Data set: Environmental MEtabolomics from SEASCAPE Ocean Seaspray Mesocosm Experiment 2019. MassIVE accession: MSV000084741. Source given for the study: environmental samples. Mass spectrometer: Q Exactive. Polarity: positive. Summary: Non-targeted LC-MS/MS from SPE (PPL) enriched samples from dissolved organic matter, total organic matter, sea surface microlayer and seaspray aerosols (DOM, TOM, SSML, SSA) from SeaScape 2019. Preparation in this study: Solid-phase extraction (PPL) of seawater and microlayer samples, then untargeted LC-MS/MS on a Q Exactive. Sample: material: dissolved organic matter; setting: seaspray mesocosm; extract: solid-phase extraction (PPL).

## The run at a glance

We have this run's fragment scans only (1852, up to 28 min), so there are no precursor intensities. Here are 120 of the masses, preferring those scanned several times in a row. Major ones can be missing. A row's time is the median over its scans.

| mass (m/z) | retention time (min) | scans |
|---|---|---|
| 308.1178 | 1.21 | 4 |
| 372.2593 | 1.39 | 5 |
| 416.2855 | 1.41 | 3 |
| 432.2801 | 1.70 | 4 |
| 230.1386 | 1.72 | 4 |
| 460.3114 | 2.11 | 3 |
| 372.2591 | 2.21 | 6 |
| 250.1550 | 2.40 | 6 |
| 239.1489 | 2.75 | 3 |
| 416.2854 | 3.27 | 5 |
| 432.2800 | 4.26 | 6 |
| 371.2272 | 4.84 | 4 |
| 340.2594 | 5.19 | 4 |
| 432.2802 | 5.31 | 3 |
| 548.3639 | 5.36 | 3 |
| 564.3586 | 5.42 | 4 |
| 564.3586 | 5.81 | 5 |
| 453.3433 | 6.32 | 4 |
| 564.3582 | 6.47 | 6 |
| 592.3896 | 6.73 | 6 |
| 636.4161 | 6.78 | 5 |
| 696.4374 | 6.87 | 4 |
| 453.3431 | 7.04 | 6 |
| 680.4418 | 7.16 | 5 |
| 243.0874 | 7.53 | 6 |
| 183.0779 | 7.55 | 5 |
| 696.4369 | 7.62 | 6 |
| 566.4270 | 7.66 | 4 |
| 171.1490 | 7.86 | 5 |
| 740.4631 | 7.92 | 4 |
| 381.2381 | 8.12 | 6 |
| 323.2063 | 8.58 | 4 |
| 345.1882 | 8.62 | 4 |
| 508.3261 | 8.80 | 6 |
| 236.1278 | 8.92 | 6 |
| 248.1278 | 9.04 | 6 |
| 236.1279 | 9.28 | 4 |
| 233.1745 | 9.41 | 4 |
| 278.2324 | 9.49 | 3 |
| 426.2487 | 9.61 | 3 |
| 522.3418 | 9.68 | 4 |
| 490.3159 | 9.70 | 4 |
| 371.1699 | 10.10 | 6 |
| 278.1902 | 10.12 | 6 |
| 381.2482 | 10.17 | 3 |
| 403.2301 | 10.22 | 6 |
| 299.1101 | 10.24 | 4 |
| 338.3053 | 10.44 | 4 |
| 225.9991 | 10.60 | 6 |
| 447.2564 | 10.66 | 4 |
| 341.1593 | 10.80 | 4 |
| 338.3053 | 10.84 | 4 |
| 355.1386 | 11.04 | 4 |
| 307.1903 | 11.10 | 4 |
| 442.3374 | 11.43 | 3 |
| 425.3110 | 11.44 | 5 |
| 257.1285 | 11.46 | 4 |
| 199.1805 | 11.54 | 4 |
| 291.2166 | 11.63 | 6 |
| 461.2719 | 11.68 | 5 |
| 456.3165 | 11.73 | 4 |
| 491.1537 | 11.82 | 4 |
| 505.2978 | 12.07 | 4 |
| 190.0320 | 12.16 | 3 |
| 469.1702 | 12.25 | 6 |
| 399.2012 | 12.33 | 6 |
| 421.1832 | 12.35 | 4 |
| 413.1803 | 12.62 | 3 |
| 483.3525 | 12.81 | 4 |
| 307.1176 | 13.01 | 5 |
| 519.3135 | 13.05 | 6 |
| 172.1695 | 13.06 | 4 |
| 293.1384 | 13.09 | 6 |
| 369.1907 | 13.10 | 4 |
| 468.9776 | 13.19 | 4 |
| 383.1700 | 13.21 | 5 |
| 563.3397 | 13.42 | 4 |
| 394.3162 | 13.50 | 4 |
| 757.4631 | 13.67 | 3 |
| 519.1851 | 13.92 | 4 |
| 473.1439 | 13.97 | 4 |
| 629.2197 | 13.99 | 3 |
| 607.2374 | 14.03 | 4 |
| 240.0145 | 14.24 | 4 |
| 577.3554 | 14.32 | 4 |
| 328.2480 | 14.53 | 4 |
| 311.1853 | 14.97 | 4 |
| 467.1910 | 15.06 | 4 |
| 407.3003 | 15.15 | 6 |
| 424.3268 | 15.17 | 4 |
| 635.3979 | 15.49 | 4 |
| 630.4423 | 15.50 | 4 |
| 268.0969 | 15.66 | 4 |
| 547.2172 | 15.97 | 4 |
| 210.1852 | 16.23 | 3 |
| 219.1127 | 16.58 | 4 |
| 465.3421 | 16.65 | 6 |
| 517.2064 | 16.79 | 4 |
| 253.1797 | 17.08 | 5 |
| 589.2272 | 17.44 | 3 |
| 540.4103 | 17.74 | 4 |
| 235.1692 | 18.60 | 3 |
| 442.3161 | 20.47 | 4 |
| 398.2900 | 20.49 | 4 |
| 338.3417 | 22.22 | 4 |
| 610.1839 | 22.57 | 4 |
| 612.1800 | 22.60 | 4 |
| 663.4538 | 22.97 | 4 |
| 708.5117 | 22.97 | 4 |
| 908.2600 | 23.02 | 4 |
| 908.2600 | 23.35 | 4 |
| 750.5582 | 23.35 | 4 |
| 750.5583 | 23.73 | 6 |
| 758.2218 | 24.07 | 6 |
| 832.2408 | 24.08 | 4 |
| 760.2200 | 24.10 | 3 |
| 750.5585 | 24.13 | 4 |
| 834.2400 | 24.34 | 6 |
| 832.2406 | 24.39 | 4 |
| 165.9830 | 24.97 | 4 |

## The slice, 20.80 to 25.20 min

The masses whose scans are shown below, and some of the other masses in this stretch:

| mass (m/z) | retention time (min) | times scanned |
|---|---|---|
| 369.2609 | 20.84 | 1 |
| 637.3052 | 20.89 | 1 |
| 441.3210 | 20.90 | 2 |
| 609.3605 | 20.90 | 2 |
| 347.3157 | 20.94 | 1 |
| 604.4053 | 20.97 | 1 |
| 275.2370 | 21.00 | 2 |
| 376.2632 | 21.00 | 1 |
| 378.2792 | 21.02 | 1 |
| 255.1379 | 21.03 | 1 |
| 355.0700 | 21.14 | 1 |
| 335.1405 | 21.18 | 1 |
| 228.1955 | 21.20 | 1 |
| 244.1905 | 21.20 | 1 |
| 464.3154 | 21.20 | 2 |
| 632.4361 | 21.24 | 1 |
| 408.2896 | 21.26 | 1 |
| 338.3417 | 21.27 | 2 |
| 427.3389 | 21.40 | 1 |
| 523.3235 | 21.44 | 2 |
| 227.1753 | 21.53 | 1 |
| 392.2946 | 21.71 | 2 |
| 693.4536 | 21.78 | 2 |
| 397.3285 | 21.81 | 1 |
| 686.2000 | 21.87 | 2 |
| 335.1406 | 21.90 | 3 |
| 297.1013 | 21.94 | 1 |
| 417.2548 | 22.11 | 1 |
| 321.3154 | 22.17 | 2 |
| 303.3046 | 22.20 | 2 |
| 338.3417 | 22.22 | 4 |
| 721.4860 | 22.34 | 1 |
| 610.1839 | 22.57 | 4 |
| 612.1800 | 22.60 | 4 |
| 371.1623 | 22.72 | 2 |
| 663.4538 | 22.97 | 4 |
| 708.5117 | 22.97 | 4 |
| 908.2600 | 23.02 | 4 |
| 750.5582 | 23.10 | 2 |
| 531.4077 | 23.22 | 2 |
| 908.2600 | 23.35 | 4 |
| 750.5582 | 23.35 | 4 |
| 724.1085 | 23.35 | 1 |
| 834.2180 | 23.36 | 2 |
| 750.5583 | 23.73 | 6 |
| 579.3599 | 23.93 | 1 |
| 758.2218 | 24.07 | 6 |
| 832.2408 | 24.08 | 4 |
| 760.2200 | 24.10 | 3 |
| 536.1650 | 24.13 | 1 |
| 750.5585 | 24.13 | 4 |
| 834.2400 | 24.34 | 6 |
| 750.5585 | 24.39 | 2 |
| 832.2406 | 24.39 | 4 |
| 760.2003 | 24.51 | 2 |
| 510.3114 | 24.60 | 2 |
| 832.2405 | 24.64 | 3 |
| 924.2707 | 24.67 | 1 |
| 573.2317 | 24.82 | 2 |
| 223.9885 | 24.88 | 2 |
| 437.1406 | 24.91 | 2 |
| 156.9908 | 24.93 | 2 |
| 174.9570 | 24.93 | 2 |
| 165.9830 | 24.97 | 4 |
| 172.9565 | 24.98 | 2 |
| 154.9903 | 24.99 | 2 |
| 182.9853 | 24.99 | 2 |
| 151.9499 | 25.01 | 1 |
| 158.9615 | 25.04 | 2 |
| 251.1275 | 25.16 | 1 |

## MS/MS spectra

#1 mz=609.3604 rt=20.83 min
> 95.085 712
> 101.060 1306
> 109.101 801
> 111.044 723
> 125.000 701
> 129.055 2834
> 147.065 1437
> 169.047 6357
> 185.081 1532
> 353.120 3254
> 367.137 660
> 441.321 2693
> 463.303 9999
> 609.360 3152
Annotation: Tentative composition C31H54NaO10+.
Fragment ions:
609.360 C31H54NaO10+ precursor
463.303 C25H44NaO6+
441.321 C25H45O6+
353.120 C15H22NaO8+
185.081 C9H13O4+
169.047 C6H10NaO4+
147.065 C6H11O4+
129.055 C6H9O3+
111.044 C6H7O2+
109.101 C8H13+
101.060 C5H9O2+
95.085 C7H11+

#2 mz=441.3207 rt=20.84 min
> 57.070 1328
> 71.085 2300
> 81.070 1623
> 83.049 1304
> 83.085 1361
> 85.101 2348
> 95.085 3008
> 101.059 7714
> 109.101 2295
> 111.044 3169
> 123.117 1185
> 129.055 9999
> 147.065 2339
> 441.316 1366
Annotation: Tentative composition C25H45O6+.
Fragment ions:
441.316 C25H45O6+ precursor
147.065 C6H11O4+
129.055 C6H9O3+
123.117 C9H15+
111.044 C6H7O2+
109.101 C8H13+
101.059 C5H9O2+
95.085 C7H11+
85.101 C6H13+
83.085 C6H11+
83.049 C5H7O+
81.070 C6H9+
71.085 C5H11+
57.070 C4H9+

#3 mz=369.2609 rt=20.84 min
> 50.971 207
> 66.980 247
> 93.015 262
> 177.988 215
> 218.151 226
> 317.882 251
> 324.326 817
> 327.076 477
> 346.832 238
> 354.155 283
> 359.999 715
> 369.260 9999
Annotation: Composition C19H38NaO5+; not identified further. This ion alone may not settle the call.

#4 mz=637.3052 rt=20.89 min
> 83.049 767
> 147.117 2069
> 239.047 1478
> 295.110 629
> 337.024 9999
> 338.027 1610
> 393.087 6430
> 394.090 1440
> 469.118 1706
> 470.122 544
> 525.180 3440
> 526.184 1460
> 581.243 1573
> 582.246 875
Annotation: C33H51O8P2+; most likely C33H50O8P2 as [M+H]+. No structure assigned. Confidence 0.80. Likely class: Organic phosphoric acids and derivatives.
Fragment ions:
581.243 C29H43O8P2+ (C4H8 lost)
525.180 C25H35O8P2+
469.118 C21H27O8P2+
393.087 C15H23O8P2+
337.024 C11H15O8P2+
295.110 C15H20O4P+
239.047 C11H12O4P+
147.117 C11H15+
83.049 C5H7O+
Structure candidates for C33H50O8P2 [M+H]+, most likely first:
CC(C)(C)c1ccc(OP2(=O)OCC3(CO2)COP(=O)(Oc2ccc(C(C)(C)C)cc2C(C)(C)C)OC3)c(C(C)(C)C)c1: 48%
not listed: 52%

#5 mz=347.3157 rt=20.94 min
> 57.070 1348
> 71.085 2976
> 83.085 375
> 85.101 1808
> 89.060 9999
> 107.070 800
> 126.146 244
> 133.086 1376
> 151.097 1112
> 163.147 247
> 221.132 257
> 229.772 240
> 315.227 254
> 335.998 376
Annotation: Tentatively 2-[2-(2-tetradecoxyethoxy)ethoxy]ethanol, CCCCCCCCCCCCCCOCCOCCOCCO or a related isomer (C20H42O4, [M+H]+). Confidence 0.52. Likely class: Organooxygen compounds.
Fragment ions:
151.097 C6H15O4+
107.070 C4H11O3+
85.101 C6H13+
71.085 C5H11+
57.070 C4H9+
Structure candidates for C20H42O4 [M+H]+, most likely first:
2-[2-(2-tetradecoxyethoxy)ethoxy]ethanol, CCCCCCCCCCCCCCOCCOCCOCCO: 44%
not listed: 56%

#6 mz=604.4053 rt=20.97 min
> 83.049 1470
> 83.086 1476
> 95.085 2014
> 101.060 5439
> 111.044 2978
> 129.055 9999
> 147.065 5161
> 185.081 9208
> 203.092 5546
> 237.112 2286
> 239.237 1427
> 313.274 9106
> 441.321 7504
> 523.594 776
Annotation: Tentative composition C31H58NO10+.
Fragment ions:
441.321 C25H45O6+
313.274 C19H37O3+
239.237 C16H31O+
237.112 C13H17O4+
203.092 C9H15O5+
185.081 C9H13O4+
147.065 C6H11O4+
129.055 C6H9O3+
111.044 C6H7O2+
101.060 C5H9O2+
95.085 C7H11+
83.086 C6H11+
83.049 C5H7O+

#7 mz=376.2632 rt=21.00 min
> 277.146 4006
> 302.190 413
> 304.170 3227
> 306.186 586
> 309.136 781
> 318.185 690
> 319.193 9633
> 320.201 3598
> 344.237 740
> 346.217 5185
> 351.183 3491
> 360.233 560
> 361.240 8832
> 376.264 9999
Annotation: Composition C26H34NO+; not identified further. Confidence 0.98.
Fragment ions:
376.264 C26H34NO+ precursor
361.240 C25H31NO+•
346.217 C24H28NO+ (C2H6 lost)
344.237 C25H30N+ (CH4O lost)
320.201 C22H26NO+ (C4H8 lost)
319.193 C22H25NO+•
318.185 C22H24NO+ (C4H10 lost)
306.186 C21H24NO+ (C5H10 lost)
304.170 C21H22NO+ (C5H12 lost)
302.190 C22H24N+ (C4H10O lost)
277.146 C19H19NO+•

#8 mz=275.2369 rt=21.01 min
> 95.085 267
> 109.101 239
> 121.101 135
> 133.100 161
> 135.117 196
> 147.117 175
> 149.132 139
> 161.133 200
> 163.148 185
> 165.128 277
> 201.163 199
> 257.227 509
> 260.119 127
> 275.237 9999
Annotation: Composition C19H31O+; not identified further. Confidence 1.00.
Fragment ions:
275.237 C19H31O+ precursor
257.227 C19H29+ (H2O lost)
201.163 C15H21+ (C4H10O lost)
165.128 C11H17O+
163.148 C12H19+
161.133 C12H17+
149.132 C11H17+
147.117 C11H15+
135.117 C10H15+
133.100 C10H13+
121.101 C9H13+
109.101 C8H13+
95.085 C7H11+

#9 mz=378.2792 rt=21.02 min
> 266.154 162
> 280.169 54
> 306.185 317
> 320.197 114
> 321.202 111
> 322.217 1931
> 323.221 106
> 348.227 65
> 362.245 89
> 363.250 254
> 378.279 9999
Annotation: Mass differences fit C4H8 to 322.217. Tentative formulas, best first: C26H36NO+, score 0.87. Top candidate: [M+H]+ of C26H35NO. Under C26H36NO+: assigned ions: 322.217 C22H28NO+, 306.185 C21H24NO+, 266.154 C18H20NO+.

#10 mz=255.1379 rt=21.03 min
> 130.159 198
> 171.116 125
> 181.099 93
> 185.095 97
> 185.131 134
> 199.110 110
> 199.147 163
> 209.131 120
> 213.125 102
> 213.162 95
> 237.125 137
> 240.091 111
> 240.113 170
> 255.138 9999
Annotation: Composition C17H19O2+; not identified further. This scan alone may not settle the call.

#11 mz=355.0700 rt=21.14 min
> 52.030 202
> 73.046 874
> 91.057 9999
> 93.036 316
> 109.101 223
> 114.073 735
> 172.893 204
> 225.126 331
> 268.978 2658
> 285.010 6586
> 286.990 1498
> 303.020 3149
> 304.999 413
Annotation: Reads as siloxane background ion. Confidence 0.95.

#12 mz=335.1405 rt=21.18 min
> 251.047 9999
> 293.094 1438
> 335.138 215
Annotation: C18H24O4P+; most likely C18H23O4P as [M+H]+. No structure assigned. Confidence 0.98. Likely class: Organic phosphoric acids and derivatives.
Fragment ions:
335.138 C18H24O4P+ precursor
293.094 C15H18O4P+ (C3H6 lost)
251.047 C12H12O4P+ (C6H12 lost)
Structure candidates for C18H23O4P [M+H]+, most likely first:
bis(2-propan-2-ylphenyl) hydrogen phosphate, CC(C)c1ccccc1OP(=O)(O)Oc1ccccc1C(C)C: 6%
bis(4-propan-2-ylphenyl) hydrogen phosphate, CC(C)c1ccc(OP(=O)(O)Oc2ccc(C(C)C)cc2)cc1: 6%
bis(3-propan-2-ylphenyl) hydrogen phosphate, CC(C)c1cccc(OP(=O)(O)Oc2cccc(C(C)C)c2)c1: 6%
not listed: 82%

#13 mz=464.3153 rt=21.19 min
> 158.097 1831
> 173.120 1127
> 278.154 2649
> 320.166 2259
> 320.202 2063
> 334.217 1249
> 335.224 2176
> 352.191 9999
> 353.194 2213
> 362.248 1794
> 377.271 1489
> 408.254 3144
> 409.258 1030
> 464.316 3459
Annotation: Composition C30H42NO3+; not identified further. Confidence 0.92.
Fragment ions:
464.316 C30H42NO3+ precursor
408.254 C26H34NO3+ (C4H8 lost)
377.271 C26H35NO+•
362.248 C25H32NO+
352.191 C22H26NO3+
335.224 C23H29NO+•
334.217 C23H28NO+
278.154 C19H20NO+
173.120 C12H15N+•
158.097 C11H12N+

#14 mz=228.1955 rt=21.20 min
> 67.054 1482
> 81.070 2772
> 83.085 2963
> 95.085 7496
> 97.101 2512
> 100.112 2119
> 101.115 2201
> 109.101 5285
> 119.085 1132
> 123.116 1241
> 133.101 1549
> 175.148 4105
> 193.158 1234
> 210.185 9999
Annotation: Composition C13H26NO2+; not identified further. Confidence 1.00.
Fragment ions:
210.185 C13H24NO+ (H2O lost)
193.158 C13H21O+ (H2O + NH3 lost)
175.148 C13H19+ (2 H2O + NH3 lost)
133.101 C10H13+
123.116 C9H15+
119.085 C9H11+
109.101 C8H13+
100.112 C6H14N+
97.101 C7H13+
95.085 C7H11+
83.085 C6H11+
81.070 C6H9+
67.054 C5H7+

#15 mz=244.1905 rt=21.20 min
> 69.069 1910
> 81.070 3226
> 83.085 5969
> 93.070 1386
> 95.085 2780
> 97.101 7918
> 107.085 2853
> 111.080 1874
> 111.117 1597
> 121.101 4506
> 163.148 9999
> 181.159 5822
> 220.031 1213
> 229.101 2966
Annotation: Composition C13H26NO3+; not identified further. Confidence 1.00.
Fragment ions:
181.159 C12H21O+ (CH5NO2 lost)
163.148 C12H19+
121.101 C9H13+
111.117 C8H15+
111.080 C7H11O+
107.085 C8H11+
97.101 C7H13+
95.085 C7H11+
93.070 C7H9+
83.085 C6H11+
81.070 C6H9+
69.069 C5H9+

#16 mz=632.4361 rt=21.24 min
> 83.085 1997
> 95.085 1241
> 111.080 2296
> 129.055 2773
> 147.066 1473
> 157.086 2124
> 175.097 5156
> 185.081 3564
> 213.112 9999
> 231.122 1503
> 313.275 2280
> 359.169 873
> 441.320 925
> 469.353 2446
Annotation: Composition C33H62NO10+; not identified further. Confidence 0.99. Likely class: Glycerolipids.
Fragment ions:
469.353 C27H49O6+
441.320 C25H45O6+
359.169 C17H27O8+
313.275 C22H35N+•
231.122 C11H19O5+
213.112 C11H17O4+
185.081 C9H13O4+
175.097 C8H15O4+
157.086 C8H13O3+
147.066 C6H11O4+
129.055 C6H9O3+
111.080 C7H11O+
95.085 C7H11+
83.085 C6H11+

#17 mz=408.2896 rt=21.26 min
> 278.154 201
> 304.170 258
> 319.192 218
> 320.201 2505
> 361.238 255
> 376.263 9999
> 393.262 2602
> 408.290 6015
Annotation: C27H38NO2+; most likely C27H37NO2 as [M+H]+. No structure assigned. Confidence 0.86.
Fragment ions:
408.290 C27H38NO2+ precursor
376.263 C26H34NO+ (CH4O lost)
320.201 C22H26NO+ (C5H12O lost)

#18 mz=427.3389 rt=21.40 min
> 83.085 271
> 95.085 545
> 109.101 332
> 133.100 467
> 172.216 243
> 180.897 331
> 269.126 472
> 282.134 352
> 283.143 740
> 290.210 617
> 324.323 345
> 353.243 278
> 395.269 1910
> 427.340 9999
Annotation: Low-mass fragments fit 109.101 C8H13+, 95.085 C7H11+, 83.085 C6H11+.

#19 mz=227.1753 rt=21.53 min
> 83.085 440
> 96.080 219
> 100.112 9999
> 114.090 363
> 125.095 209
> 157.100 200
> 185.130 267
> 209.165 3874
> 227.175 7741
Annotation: C12H23N2O2+; most likely C12H22N2O2 as [M+H]+. No structure assigned. Confidence 0.83.
Fragment ions:
227.175 C12H23N2O2+ precursor
209.165 C12H21N2O+ (H2O lost)
100.112 C6H14N+
83.085 C6H11+
Structure candidates for C12H22N2O2 [M+H]+, most likely first:
1,8-diazacyclotetradecane-2,7-dione, O=C1CCCCC(=O)NCCCCCCN1: 37%
not listed: 63%

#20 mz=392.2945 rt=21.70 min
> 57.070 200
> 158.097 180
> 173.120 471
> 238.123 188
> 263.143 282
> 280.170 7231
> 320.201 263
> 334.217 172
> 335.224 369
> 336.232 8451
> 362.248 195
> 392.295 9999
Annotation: C27H38NO+; most likely C27H37NO as [M+H]+. No structure assigned. Confidence 0.81.
Fragment ions:
392.295 C27H38NO+ precursor
336.232 C23H30NO+ (C4H8 lost)
280.170 C19H22NO+

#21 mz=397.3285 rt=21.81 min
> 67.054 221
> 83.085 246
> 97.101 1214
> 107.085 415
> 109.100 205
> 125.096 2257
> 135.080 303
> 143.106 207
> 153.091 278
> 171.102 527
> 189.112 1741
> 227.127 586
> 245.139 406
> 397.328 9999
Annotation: Low-mass fragments fit 171.102 C9H15O3+, 153.091 C9H13O2+, 135.080 C9H11O+, 125.096 C8H13O+, 107.085 C8H11+, 97.101 C7H13+, 83.085 C6H11+, 67.054 C5H7+. Tentative formulas, best first: C22H46NaO4+, score 0.11.

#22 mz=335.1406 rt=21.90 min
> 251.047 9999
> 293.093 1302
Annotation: C18H24O4P+; most likely C18H23O4P as [M+H]+. No structure assigned. Confidence 0.98. Likely class: Organic phosphoric acids and derivatives.
Fragment ions:
293.093 C15H18O4P+ (C3H6 lost)
251.047 C12H12O4P+ (C6H12 lost)
Structure candidates for C18H23O4P [M+H]+, most likely first:
bis(2-propan-2-ylphenyl) hydrogen phosphate, CC(C)c1ccccc1OP(=O)(O)Oc1ccccc1C(C)C: 6%
bis(4-propan-2-ylphenyl) hydrogen phosphate, CC(C)c1ccc(OP(=O)(O)Oc2ccc(C(C)C)cc2)cc1: 6%
bis(3-propan-2-ylphenyl) hydrogen phosphate, CC(C)c1cccc(OP(=O)(O)Oc2cccc(C(C)C)c2)c1: 6%
not listed: 82%

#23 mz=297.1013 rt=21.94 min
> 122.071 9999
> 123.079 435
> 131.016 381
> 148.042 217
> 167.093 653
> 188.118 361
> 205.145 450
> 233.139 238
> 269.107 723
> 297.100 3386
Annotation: Composition C12H17N4O3S+; not identified further. Confidence 0.98. Likely class: Diazines.
Fragment ions:
297.100 C12H17N4O3S+ precursor
269.107 C11H17N4O2S+ (CO lost)
205.145 C11H17N4+ (CO3S lost)
167.093 C7H11N4O+
122.071 C6H8N3+

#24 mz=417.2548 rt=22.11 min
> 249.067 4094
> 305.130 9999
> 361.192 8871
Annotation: C25H38O3P+; most likely C25H37O3P as [M+H]+. No structure assigned. Confidence 0.90. Likely class: Benzene and substituted derivatives.
Fragment ions:
361.192 C21H30O3P+ (C4H8 lost)
305.130 C17H22O3P+
249.067 C13H14O3P+
Structure candidates for C25H37O3P [M+H]+, most likely first:
CC(C)(C)c1ccc(OP(C)(=O)Oc2ccc(C(C)(C)C)cc2C(C)(C)C)cc1 (in silico): 8%
Cc1ccc(OP(O)Oc2ccc(C(C)(C)C)cc2C(C)(C)C)c(C(C)(C)C)c1: 5%
Cc1cc(C(C)(C)C)ccc1OP(O)Oc1ccc(C(C)(C)C)cc1C(C)(C)C: 4%
not listed: 83%

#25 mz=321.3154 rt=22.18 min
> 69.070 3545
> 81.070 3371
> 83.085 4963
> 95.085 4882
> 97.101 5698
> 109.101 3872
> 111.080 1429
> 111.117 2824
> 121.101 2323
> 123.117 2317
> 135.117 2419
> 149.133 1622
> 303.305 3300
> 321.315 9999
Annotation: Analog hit: FA 18:1 | [M+H-H2O]+ | delta +56.0626 | +C4H8. Ion formula C22H41O+. Likely change: C4H8 more (longer chain).
Fragment ions:
321.315 C22H41O+ precursor
303.305 C22H39+ (H2O lost)
149.133 C11H17+
135.117 C10H15+
123.117 C9H15+
121.101 C9H13+
111.117 C8H15+
111.080 C7H11O+
109.101 C8H13+
97.101 C7H13+
95.085 C7H11+
83.085 C6H11+
81.070 C6H9+
69.070 C5H9+

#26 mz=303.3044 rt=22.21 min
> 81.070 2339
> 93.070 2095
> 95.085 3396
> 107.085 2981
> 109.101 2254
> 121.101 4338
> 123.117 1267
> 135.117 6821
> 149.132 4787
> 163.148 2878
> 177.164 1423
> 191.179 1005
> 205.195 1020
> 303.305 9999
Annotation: Composition C22H39+; not identified further. May be an in-source fragment. Confidence 1.00.
Fragment ions:
303.305 C22H39+ precursor
205.195 C15H25+ (C7H14 lost)
191.179 C14H23+
177.164 C13H21+
163.148 C12H19+
149.132 C11H17+
135.117 C10H15+
123.117 C9H15+
121.101 C9H13+
109.101 C8H13+
107.085 C8H11+
95.085 C7H11+
93.070 C7H9+
81.070 C6H9+

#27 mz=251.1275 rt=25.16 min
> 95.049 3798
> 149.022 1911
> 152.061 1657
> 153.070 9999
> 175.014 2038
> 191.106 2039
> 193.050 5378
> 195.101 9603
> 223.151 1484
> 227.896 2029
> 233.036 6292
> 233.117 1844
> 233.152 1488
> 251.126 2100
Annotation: Composition C14H19O4+; not identified further. Confidence 0.99.
Fragment ions:
251.126 C14H19O4+ precursor
233.117 C14H17O3+ (H2O lost)
195.101 C11H15O3+ (C3H4O lost)
193.050 C10H9O4+ (C4H10 lost)
191.106 C12H15O2+ (C2H4O2 lost)
153.070 C12H9+
152.061 C12H8+•
149.022 C8H5O3+
95.049 C6H7O+

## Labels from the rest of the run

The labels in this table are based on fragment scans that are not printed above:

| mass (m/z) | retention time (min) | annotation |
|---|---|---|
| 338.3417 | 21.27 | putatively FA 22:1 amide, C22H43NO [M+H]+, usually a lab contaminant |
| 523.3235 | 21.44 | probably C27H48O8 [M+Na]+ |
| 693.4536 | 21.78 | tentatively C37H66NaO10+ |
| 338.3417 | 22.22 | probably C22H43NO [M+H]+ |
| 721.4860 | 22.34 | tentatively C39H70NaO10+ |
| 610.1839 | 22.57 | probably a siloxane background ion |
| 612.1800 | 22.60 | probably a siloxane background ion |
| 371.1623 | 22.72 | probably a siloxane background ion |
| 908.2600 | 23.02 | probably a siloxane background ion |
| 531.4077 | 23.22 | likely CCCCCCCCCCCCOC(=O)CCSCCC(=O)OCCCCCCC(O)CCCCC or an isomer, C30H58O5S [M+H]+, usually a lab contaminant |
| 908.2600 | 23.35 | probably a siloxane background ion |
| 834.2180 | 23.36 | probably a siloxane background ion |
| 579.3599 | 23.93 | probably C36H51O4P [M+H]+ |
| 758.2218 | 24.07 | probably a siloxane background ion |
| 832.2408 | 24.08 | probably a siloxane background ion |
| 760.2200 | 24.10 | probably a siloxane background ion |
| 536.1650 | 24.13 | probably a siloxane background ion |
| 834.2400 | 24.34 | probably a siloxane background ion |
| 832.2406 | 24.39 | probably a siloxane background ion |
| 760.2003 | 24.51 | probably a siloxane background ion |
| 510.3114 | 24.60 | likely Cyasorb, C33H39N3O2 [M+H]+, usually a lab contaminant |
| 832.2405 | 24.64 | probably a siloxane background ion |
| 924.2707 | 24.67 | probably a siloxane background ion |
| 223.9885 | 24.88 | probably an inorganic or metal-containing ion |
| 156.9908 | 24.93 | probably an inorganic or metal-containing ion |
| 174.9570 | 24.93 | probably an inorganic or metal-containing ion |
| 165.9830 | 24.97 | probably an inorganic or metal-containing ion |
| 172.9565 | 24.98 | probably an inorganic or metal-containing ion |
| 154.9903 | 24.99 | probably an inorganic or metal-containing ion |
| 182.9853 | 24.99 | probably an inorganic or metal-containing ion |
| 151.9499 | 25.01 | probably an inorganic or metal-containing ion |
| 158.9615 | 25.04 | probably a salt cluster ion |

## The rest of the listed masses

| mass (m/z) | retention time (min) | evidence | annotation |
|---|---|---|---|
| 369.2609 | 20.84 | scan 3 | probably C19H38NaO5+ |
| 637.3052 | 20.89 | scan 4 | probably C33H50O8P2 [M+H]+ |
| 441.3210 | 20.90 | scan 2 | tentatively C25H45O6+ |
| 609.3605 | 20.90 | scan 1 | tentatively C31H54NaO10+ |
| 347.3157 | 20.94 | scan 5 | tentatively 2-[2-(2-tetradecoxyethoxy)ethoxy]ethanol or an isomer, C20H42O4 [M+H]+, usually a lab contaminant |
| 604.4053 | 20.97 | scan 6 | tentatively C31H58NO10+ |
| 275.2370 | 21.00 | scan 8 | C19H31O+ |
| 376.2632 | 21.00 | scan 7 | C26H34NO+ |
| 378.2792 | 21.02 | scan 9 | no label |
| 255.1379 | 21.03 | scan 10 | probably C17H19O2+ |
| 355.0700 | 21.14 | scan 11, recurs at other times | probably a siloxane background ion (perhaps background, or a peak's tail) |
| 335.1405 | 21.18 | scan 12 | probably C18H23O4P [M+H]+ |
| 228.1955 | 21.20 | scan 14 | C13H26NO2+ |
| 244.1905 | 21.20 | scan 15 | C13H26NO3+ |
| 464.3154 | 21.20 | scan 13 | C30H42NO3+ |
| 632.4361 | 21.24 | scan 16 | C33H62NO10+ |
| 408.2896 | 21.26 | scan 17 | probably C27H37NO2 [M+H]+ |
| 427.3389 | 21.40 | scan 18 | no label |
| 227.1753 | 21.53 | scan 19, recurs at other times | probably C12H22N2O2 [M+H]+ (perhaps background, or a peak's tail) |
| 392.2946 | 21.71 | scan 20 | probably C27H37NO [M+H]+ |
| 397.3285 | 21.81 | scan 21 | no label |
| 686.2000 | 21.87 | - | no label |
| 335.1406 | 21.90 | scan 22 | probably C18H23O4P [M+H]+ |
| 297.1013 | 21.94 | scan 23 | C12H17N4O3S+ |
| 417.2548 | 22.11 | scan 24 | probably C25H37O3P [M+H]+ |
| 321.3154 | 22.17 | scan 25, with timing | probably [M+H-NH3]+ of the molecule that gives 338.3417 (C22H43NO) |
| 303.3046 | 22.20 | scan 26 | C22H39+ |
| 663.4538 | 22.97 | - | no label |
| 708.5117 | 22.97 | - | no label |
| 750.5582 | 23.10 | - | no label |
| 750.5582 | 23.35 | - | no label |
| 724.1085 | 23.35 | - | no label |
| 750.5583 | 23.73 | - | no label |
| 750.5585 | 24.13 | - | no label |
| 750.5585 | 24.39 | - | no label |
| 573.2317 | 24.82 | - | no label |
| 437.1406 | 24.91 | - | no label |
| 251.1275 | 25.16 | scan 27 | C14H19O4+ |

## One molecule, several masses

- At 22.22 min, 2 masses probably come from one molecule, C22H43NO: 338.3417 [M+H]+ and 321.3154 [M+H-NH3]+.